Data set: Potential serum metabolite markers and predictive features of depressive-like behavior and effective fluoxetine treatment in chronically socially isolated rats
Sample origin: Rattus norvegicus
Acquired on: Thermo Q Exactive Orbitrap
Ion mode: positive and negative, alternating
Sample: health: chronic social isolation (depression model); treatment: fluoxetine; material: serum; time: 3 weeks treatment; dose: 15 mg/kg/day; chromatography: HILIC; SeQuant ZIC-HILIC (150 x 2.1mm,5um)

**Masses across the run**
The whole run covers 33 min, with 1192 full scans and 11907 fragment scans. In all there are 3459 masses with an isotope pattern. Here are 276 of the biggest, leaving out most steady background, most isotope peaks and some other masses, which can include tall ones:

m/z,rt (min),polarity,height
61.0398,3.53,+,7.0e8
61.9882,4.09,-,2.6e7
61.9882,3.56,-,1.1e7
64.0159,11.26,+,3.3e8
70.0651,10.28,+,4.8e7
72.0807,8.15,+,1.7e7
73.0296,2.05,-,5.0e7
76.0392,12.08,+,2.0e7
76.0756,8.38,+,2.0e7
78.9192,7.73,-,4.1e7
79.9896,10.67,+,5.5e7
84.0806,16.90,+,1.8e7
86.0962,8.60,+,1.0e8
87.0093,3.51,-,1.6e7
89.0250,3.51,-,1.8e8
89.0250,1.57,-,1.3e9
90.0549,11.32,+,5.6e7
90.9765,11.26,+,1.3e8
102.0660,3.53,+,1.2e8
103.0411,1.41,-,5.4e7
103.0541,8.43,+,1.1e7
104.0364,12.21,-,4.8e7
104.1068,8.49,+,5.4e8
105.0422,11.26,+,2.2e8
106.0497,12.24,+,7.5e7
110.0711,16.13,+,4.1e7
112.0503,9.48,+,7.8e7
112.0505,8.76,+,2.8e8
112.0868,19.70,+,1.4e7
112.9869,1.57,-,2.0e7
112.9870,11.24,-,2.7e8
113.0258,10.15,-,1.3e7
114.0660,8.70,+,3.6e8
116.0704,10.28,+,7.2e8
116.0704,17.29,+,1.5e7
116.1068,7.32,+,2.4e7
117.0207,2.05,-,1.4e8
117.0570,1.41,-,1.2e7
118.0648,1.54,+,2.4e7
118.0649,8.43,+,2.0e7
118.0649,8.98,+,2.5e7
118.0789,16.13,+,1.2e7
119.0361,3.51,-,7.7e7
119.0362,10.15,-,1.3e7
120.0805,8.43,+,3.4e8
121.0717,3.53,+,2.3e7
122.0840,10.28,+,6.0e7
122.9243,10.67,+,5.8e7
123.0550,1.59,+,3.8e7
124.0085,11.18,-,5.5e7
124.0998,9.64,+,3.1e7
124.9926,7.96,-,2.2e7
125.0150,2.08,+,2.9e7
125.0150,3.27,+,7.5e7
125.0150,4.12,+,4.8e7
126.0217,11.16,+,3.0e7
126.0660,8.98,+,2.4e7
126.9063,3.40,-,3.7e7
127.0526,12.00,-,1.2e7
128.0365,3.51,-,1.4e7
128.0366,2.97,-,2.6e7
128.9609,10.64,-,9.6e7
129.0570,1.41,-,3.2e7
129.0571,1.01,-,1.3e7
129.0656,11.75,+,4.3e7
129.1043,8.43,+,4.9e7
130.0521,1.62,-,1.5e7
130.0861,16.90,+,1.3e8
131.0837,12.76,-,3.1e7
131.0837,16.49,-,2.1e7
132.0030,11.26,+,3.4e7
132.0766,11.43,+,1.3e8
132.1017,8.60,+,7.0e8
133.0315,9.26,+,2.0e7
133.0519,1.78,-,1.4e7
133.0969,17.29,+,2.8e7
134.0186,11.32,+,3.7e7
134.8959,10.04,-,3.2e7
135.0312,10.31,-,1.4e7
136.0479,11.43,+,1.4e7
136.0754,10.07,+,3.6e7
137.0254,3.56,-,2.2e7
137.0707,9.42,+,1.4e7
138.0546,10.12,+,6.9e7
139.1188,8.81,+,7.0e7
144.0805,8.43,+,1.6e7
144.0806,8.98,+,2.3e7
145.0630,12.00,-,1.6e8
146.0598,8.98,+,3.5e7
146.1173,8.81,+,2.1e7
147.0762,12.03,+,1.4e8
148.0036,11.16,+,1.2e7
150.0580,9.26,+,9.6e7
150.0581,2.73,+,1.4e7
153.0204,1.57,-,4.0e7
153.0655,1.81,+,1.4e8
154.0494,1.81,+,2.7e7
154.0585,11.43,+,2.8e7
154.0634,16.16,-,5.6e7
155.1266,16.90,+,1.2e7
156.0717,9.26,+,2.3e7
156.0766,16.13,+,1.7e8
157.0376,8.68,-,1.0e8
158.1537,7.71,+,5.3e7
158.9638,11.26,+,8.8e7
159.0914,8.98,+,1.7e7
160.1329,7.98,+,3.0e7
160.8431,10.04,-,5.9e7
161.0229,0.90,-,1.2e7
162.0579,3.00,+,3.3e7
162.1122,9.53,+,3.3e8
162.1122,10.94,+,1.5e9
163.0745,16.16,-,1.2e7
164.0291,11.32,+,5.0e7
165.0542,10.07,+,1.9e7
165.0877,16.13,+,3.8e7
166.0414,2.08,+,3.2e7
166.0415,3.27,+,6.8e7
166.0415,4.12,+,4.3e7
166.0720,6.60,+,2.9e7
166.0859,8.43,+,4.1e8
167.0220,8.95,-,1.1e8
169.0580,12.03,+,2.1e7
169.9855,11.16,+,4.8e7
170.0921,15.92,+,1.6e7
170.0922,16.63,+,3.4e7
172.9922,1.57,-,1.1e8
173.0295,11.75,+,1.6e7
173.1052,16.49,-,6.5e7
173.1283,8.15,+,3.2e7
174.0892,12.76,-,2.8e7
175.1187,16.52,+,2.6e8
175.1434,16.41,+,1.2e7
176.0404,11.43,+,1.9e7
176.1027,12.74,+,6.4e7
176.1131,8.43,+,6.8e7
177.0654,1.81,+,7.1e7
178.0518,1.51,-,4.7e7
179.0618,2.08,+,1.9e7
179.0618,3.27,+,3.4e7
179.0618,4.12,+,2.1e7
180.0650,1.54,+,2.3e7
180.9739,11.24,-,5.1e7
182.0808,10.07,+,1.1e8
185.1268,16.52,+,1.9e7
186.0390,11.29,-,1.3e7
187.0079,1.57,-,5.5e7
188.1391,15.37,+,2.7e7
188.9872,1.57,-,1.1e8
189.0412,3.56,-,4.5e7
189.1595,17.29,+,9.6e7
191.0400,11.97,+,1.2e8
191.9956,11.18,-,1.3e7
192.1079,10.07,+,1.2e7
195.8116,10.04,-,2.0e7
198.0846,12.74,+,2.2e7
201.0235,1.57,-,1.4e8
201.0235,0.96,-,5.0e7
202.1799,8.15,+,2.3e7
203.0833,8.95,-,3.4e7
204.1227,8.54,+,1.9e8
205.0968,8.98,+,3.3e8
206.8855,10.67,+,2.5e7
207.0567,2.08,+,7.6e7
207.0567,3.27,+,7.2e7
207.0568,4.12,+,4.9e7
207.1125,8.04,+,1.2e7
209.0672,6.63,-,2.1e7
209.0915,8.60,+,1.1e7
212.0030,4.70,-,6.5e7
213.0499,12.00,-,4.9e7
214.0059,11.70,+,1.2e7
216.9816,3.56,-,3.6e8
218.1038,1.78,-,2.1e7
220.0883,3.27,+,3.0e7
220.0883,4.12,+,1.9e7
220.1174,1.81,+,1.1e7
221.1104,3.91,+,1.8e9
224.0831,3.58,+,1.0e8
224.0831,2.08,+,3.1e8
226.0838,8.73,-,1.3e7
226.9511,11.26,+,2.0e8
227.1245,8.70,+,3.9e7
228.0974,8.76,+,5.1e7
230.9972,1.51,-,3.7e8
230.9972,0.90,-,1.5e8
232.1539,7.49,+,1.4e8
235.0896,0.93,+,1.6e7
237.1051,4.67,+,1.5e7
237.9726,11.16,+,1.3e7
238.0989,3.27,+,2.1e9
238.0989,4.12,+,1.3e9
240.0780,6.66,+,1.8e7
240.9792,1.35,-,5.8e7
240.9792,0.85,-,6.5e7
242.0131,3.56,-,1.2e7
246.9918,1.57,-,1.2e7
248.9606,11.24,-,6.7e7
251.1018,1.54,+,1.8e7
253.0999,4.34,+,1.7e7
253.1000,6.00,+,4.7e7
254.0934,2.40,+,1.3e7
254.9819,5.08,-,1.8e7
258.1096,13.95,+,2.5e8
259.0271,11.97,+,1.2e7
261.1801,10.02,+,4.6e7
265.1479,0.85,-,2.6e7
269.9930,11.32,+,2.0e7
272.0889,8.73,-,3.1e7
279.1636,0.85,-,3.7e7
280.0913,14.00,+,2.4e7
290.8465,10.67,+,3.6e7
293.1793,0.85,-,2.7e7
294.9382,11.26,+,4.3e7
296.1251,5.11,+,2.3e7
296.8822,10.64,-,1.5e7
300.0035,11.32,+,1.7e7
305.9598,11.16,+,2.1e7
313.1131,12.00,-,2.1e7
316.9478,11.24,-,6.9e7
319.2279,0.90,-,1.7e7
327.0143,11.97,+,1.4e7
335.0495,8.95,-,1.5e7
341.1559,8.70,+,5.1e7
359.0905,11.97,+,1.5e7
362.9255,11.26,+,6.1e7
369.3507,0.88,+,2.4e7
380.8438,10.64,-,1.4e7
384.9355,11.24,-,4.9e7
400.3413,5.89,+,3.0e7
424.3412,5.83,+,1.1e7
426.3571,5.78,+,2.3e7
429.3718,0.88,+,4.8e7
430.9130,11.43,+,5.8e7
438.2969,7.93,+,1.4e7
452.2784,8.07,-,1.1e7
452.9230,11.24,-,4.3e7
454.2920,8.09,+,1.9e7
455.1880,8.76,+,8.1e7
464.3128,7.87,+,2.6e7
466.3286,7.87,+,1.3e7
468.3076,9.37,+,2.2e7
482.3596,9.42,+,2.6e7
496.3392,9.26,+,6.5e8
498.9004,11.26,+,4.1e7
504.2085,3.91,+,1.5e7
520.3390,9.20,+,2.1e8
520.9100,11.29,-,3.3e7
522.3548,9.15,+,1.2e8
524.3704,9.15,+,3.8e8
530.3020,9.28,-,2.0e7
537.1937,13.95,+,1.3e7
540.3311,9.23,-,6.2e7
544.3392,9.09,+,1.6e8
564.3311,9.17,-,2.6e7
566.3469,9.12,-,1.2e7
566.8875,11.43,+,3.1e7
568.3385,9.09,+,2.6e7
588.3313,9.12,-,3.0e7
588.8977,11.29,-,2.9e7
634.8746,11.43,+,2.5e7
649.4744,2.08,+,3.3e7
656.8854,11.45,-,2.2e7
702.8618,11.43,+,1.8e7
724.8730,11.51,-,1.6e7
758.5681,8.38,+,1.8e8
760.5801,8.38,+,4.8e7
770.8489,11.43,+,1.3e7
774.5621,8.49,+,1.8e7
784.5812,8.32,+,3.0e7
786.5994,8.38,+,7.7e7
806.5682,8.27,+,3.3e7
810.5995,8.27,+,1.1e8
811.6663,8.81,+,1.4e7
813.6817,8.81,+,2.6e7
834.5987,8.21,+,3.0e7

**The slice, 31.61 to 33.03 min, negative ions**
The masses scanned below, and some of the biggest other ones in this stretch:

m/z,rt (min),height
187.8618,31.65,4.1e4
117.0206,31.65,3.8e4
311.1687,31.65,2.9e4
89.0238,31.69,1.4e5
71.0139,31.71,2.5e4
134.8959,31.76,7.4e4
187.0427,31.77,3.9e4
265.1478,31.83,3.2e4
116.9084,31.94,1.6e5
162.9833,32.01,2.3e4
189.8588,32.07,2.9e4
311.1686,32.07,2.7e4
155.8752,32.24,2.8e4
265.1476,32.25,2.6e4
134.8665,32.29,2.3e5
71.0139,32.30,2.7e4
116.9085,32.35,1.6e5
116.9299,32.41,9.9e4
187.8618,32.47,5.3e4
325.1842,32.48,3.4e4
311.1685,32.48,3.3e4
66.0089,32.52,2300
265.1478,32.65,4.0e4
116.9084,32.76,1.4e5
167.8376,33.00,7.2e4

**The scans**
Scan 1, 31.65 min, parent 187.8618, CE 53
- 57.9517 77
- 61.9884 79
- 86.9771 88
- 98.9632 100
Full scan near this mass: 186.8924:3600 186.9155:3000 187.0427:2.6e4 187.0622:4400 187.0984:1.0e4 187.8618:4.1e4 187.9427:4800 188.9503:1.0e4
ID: Likely inorganic or metal-containing ion. Confidence 0.65.

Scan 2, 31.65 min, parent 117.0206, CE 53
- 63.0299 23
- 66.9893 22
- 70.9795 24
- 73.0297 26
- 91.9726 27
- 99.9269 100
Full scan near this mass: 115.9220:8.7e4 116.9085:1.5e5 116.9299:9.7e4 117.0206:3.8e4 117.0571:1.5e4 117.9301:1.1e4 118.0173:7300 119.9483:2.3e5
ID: Likely inorganic or metal-containing ion. This scan alone may not settle the call. Confidence 0.78. The spectrum may be mixed.

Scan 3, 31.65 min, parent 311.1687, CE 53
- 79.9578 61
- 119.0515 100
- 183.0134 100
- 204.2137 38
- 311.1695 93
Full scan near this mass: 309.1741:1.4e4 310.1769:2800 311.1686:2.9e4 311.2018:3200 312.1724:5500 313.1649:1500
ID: [M-H]- of C17H28O3S; a weak lead is C11-LAS, CCCCCCC(CCCC)c1ccc(S(=O)(=O)O)cc1 or something close to it. Confidence 0.64. Class: Benzene and substituted derivatives.
Chance of each structure for C17H28O3S [M-H]-: C11-LAS, CCCCCCC(CCCC)c1ccc(S(=O)(=O)O)cc1, p=0.25 | 4-undecan-3-ylbenzenesulfonic acid, CCCCCCCCC(CC)c1ccc(S(=O)(=O)O)cc1, p=0.10 | 4-undecan-6-ylbenzenesulfonic acid, CCCCCC(CCCCC)c1ccc(S(=O)(=O)O)cc1, p=0.04 | 4-undecan-2-ylbenzenesulfonic acid, CCCCCCCCCC(C)c1ccc(S(=O)(=O)O)cc1, p=0.04 | none of these, p=0.57
Peaks: m/z 119.0515 C8H7O- (C9H20O2S lost) | m/z 183.0134 C8H7O3S- (C9H20 lost) | m/z 311.1695 precursor

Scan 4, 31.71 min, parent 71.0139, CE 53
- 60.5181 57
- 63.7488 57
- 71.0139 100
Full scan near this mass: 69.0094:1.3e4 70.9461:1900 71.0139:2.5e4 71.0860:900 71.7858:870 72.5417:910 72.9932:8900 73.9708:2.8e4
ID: Ion formula probably C3H3O2-. May be an in-source fragment. Much of the strong signal is not assigned to this ion.

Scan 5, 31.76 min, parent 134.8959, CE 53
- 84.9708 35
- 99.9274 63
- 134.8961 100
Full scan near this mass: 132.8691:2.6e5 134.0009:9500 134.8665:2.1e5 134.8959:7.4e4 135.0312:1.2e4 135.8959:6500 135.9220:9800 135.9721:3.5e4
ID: Likely inorganic or metal-containing ion. Confidence 0.80. The spectrum may be mixed.

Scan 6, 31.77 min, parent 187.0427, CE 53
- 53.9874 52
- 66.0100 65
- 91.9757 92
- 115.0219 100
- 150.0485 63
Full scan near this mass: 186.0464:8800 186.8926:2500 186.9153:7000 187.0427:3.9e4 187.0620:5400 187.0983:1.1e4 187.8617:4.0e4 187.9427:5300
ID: Ion formula probably C8H11O3S-. This scan alone may not settle the call. Much of the strong signal is not assigned to this ion.

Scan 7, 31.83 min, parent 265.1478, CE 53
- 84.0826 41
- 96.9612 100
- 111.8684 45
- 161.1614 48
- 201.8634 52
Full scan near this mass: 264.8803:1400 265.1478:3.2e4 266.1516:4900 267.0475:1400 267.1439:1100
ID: Ion formula probably C12H25O4S-. Much of the strong signal is not assigned to this ion.

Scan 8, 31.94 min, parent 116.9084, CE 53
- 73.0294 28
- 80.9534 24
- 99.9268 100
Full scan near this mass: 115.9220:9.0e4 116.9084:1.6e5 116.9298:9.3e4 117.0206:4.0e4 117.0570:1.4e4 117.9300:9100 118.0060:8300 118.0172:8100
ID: Likely inorganic or metal-containing ion. This scan alone may not settle the call. Confidence 0.78. The spectrum may be mixed.

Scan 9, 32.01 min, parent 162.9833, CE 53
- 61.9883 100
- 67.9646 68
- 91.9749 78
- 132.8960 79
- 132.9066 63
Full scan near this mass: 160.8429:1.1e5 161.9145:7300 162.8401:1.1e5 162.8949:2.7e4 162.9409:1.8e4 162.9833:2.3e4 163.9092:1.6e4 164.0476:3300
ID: Likely inorganic or metal-containing ion. Confidence 0.65. The spectrum may be mixed.

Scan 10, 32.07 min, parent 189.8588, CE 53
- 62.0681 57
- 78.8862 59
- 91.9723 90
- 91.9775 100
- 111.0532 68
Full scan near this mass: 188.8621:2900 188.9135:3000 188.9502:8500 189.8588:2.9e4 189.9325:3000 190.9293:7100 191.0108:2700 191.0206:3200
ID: Likely inorganic or metal-containing ion. Confidence 0.65.

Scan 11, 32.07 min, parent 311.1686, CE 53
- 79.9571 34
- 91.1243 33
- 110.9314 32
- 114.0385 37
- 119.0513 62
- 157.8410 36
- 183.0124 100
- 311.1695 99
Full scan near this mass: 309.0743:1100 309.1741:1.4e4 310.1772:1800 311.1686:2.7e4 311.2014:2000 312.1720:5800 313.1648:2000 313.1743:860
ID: Ion C17H27O3S-, likely [M-H]- of C17H28O3S; structure open. Confidence 0.77.
Chance of each structure for C17H28O3S [M-H]-: 4-undecan-3-ylbenzenesulfonic acid, CCCCCCCCC(CC)c1ccc(S(=O)(=O)O)cc1, p=0.22 | C11-LAS, CCCCCCC(CCCC)c1ccc(S(=O)(=O)O)cc1, p=0.06 | 4-undecylbenzenesulfonic acid, CCCCCCCCCCCc1ccc(S(=O)(=O)O)cc1, p=0.05 | 4-undecan-6-ylbenzenesulfonic acid, CCCCCC(CCCCC)c1ccc(S(=O)(=O)O)cc1, p=0.03 | none of these, p=0.64
Peaks: m/z 119.0513 C8H7O- (C9H20O2S lost) | m/z 183.0124 C8H7O3S- (C9H20 lost) | m/z 311.1695 precursor

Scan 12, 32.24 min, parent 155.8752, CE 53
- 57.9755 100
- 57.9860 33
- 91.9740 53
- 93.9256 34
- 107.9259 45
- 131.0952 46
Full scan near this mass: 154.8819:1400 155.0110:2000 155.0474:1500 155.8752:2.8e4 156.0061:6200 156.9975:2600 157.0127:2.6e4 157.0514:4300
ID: Likely inorganic or metal-containing ion. Confidence 0.65.

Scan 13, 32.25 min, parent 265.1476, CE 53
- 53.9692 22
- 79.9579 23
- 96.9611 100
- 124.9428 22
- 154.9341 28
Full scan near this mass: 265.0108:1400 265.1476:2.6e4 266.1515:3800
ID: Ion C12H25O4S-, likely [M-H]- of C12H26O4S; structure open. Confidence 0.80.
Peaks: m/z 96.9611 HO4S- (C12H24 lost)

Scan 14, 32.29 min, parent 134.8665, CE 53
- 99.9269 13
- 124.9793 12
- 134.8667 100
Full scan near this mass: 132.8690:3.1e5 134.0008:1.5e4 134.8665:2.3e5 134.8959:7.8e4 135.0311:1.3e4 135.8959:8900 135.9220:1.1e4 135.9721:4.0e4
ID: Likely inorganic or metal-containing ion. This scan alone may not settle the call. Confidence 0.61.

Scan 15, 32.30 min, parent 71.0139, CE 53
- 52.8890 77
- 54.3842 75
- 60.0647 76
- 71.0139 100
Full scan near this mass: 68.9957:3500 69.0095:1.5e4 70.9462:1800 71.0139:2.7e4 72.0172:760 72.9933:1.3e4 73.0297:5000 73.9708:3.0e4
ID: Ion formula probably C3H3O2-. This ion alone may not settle the call. Much of the strong signal is not assigned to this ion.

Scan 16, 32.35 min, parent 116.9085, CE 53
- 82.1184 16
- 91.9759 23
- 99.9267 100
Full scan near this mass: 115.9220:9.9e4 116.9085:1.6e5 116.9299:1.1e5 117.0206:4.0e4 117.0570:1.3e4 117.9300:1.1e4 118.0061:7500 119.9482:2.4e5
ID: Likely inorganic or metal-containing ion. This scan alone may not settle the call. Confidence 0.78. The spectrum may be mixed.

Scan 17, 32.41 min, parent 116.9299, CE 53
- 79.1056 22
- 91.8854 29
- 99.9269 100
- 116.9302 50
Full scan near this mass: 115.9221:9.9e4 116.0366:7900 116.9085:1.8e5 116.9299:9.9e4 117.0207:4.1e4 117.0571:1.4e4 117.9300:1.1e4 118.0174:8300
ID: Likely inorganic or metal-containing ion. This scan alone may not settle the call. Confidence 0.78. The spectrum may be mixed.

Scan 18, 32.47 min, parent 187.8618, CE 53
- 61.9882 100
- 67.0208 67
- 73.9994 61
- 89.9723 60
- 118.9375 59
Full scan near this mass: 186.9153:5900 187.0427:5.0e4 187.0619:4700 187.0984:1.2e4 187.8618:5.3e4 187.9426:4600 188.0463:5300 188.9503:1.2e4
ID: Likely inorganic or metal-containing ion. This scan alone may not settle the call. Confidence 0.78.

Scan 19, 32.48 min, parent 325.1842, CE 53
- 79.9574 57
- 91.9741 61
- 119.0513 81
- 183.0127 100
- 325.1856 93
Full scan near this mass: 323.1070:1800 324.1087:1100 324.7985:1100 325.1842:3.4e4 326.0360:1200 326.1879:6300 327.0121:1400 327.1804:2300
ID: Ion formula probably C18H29O3S-. Confidence 0.81.
Chance of each structure for C18H30O3S [M-H]-: Dodecylbenzenesulfonic acid, CCCCCCCCCCCCc1ccc(S(=O)(=O)O)cc1, p=0.25 | 4-dodecan-3-ylbenzenesulfonic acid, CCCCCCCCCC(CC)c1ccc(S(=O)(=O)O)cc1, p=0.09 | 4-dodecan-2-ylbenzenesulfonic acid, CCCCCCCCCCC(C)c1ccc(S(=O)(=O)O)cc1, p=0.06 | 4-dodecan-4-ylbenzenesulfonic acid, CCCCCCCCC(CCC)c1ccc(S(=O)(=O)O)cc1, p=0.04 | 4-dodecan-5-ylbenzenesulfonic acid, CCCCCCCC(CCCC)c1ccc(S(=O)(=O)O)cc1, p=0.03 | none of these, p=0.53
Peaks: m/z 119.0513 C8H7O- | m/z 183.0127 C8H7O3S- (C10H22 lost) | m/z 325.1856 precursor

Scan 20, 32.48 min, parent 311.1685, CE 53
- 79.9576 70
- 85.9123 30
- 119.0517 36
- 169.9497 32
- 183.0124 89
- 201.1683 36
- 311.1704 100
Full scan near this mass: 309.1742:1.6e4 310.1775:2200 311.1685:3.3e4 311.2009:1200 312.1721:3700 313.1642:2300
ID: Ion C17H27O3S-, likely [M-H]- of C17H28O3S; structure open. Confidence 0.93. Class: Benzene and substituted derivatives.
Chance of each structure for C17H28O3S [M-H]-: 4-undecan-3-ylbenzenesulfonic acid, CCCCCCCCC(CC)c1ccc(S(=O)(=O)O)cc1, p=0.10 | C11-LAS, CCCCCCC(CCCC)c1ccc(S(=O)(=O)O)cc1, p=0.07 | 4-undecan-6-ylbenzenesulfonic acid, CCCCCC(CCCCC)c1ccc(S(=O)(=O)O)cc1, p=0.05 | 4-undecan-2-ylbenzenesulfonic acid, CCCCCCCCCC(C)c1ccc(S(=O)(=O)O)cc1, p=0.04 | none of these, p=0.74
Peaks: m/z 183.0124 C8H7O3S- (C9H20 lost) | m/z 311.1704 precursor

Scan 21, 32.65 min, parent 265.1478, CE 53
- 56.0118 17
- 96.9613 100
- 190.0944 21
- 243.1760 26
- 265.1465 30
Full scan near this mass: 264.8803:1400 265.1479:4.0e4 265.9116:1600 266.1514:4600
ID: Ion formula probably C12H25O4S-. Confidence 0.51.
Peaks: m/z 96.9613 HO4S- (C12H24 lost) | m/z 265.1465 precursor

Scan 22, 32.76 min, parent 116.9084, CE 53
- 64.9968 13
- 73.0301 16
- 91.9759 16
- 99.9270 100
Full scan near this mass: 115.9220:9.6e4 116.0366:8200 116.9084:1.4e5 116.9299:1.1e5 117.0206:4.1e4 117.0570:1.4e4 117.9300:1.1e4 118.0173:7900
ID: Likely inorganic or metal-containing ion. This scan alone may not settle the call. Confidence 0.78. The spectrum may be mixed.

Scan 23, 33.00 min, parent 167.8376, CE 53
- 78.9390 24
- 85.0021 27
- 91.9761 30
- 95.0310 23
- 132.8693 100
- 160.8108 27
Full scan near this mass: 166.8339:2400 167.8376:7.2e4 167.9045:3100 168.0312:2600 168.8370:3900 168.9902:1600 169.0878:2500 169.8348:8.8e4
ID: Likely inorganic or metal-containing ion. Confidence 0.65.

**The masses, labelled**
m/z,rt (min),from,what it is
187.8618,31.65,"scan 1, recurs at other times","probably an inorganic or metal-containing ion (perhaps background, or a peak's tail)"
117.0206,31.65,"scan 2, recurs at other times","probably an inorganic or metal-containing ion (perhaps background, or a peak's tail)"
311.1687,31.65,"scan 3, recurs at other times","tentatively C11-LAS or an isomer, C17H28O3S [M-H]-, usually a lab contaminant (perhaps background, or a peak's tail)"
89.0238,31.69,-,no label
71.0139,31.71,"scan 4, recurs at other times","tentatively C3H3O2- (the spectrum may be mixed) (perhaps background, or a peak's tail)"
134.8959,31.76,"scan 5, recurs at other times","probably an inorganic or metal-containing ion (perhaps background, or a peak's tail)"
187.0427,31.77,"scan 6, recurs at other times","tentatively C8H11O3S- (the spectrum may be mixed) (perhaps background, or a peak's tail)"
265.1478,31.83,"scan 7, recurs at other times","tentatively C12H25O4S- (the spectrum may be mixed) (perhaps background, or a peak's tail)"
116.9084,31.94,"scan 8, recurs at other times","probably an inorganic or metal-containing ion (perhaps background, or a peak's tail)"
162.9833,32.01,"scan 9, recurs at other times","probably an inorganic or metal-containing ion (perhaps background, or a peak's tail)"
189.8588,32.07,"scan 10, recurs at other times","probably an inorganic or metal-containing ion (perhaps background, or a peak's tail)"
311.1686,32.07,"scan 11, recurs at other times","probably C17H28O3S [M-H]- (perhaps background, or a peak's tail)"
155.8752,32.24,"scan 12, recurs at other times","probably an inorganic or metal-containing ion (perhaps background, or a peak's tail)"
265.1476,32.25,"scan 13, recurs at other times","probably C12H26O4S [M-H]- (perhaps background, or a peak's tail)"
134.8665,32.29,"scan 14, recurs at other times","probably an inorganic or metal-containing ion (perhaps background, or a peak's tail)"
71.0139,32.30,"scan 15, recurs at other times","tentatively C3H3O2- (the spectrum may be mixed) (perhaps background, or a peak's tail)"
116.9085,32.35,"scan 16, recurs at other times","probably an inorganic or metal-containing ion (perhaps background, or a peak's tail)"
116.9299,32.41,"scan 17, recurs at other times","probably an inorganic or metal-containing ion (perhaps background, or a peak's tail)"
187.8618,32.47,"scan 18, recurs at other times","probably an inorganic or metal-containing ion (perhaps background, or a peak's tail)"
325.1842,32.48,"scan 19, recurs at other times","tentatively C18H29O3S- (perhaps background, or a peak's tail)"
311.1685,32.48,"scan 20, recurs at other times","probably C17H28O3S [M-H]- (perhaps background, or a peak's tail)"
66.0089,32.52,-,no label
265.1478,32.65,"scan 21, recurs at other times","tentatively C12H25O4S- (perhaps background, or a peak's tail)"
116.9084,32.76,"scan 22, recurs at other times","probably an inorganic or metal-containing ion (perhaps background, or a peak's tail)"
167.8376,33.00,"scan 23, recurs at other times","probably an inorganic or metal-containing ion (perhaps background, or a peak's tail)"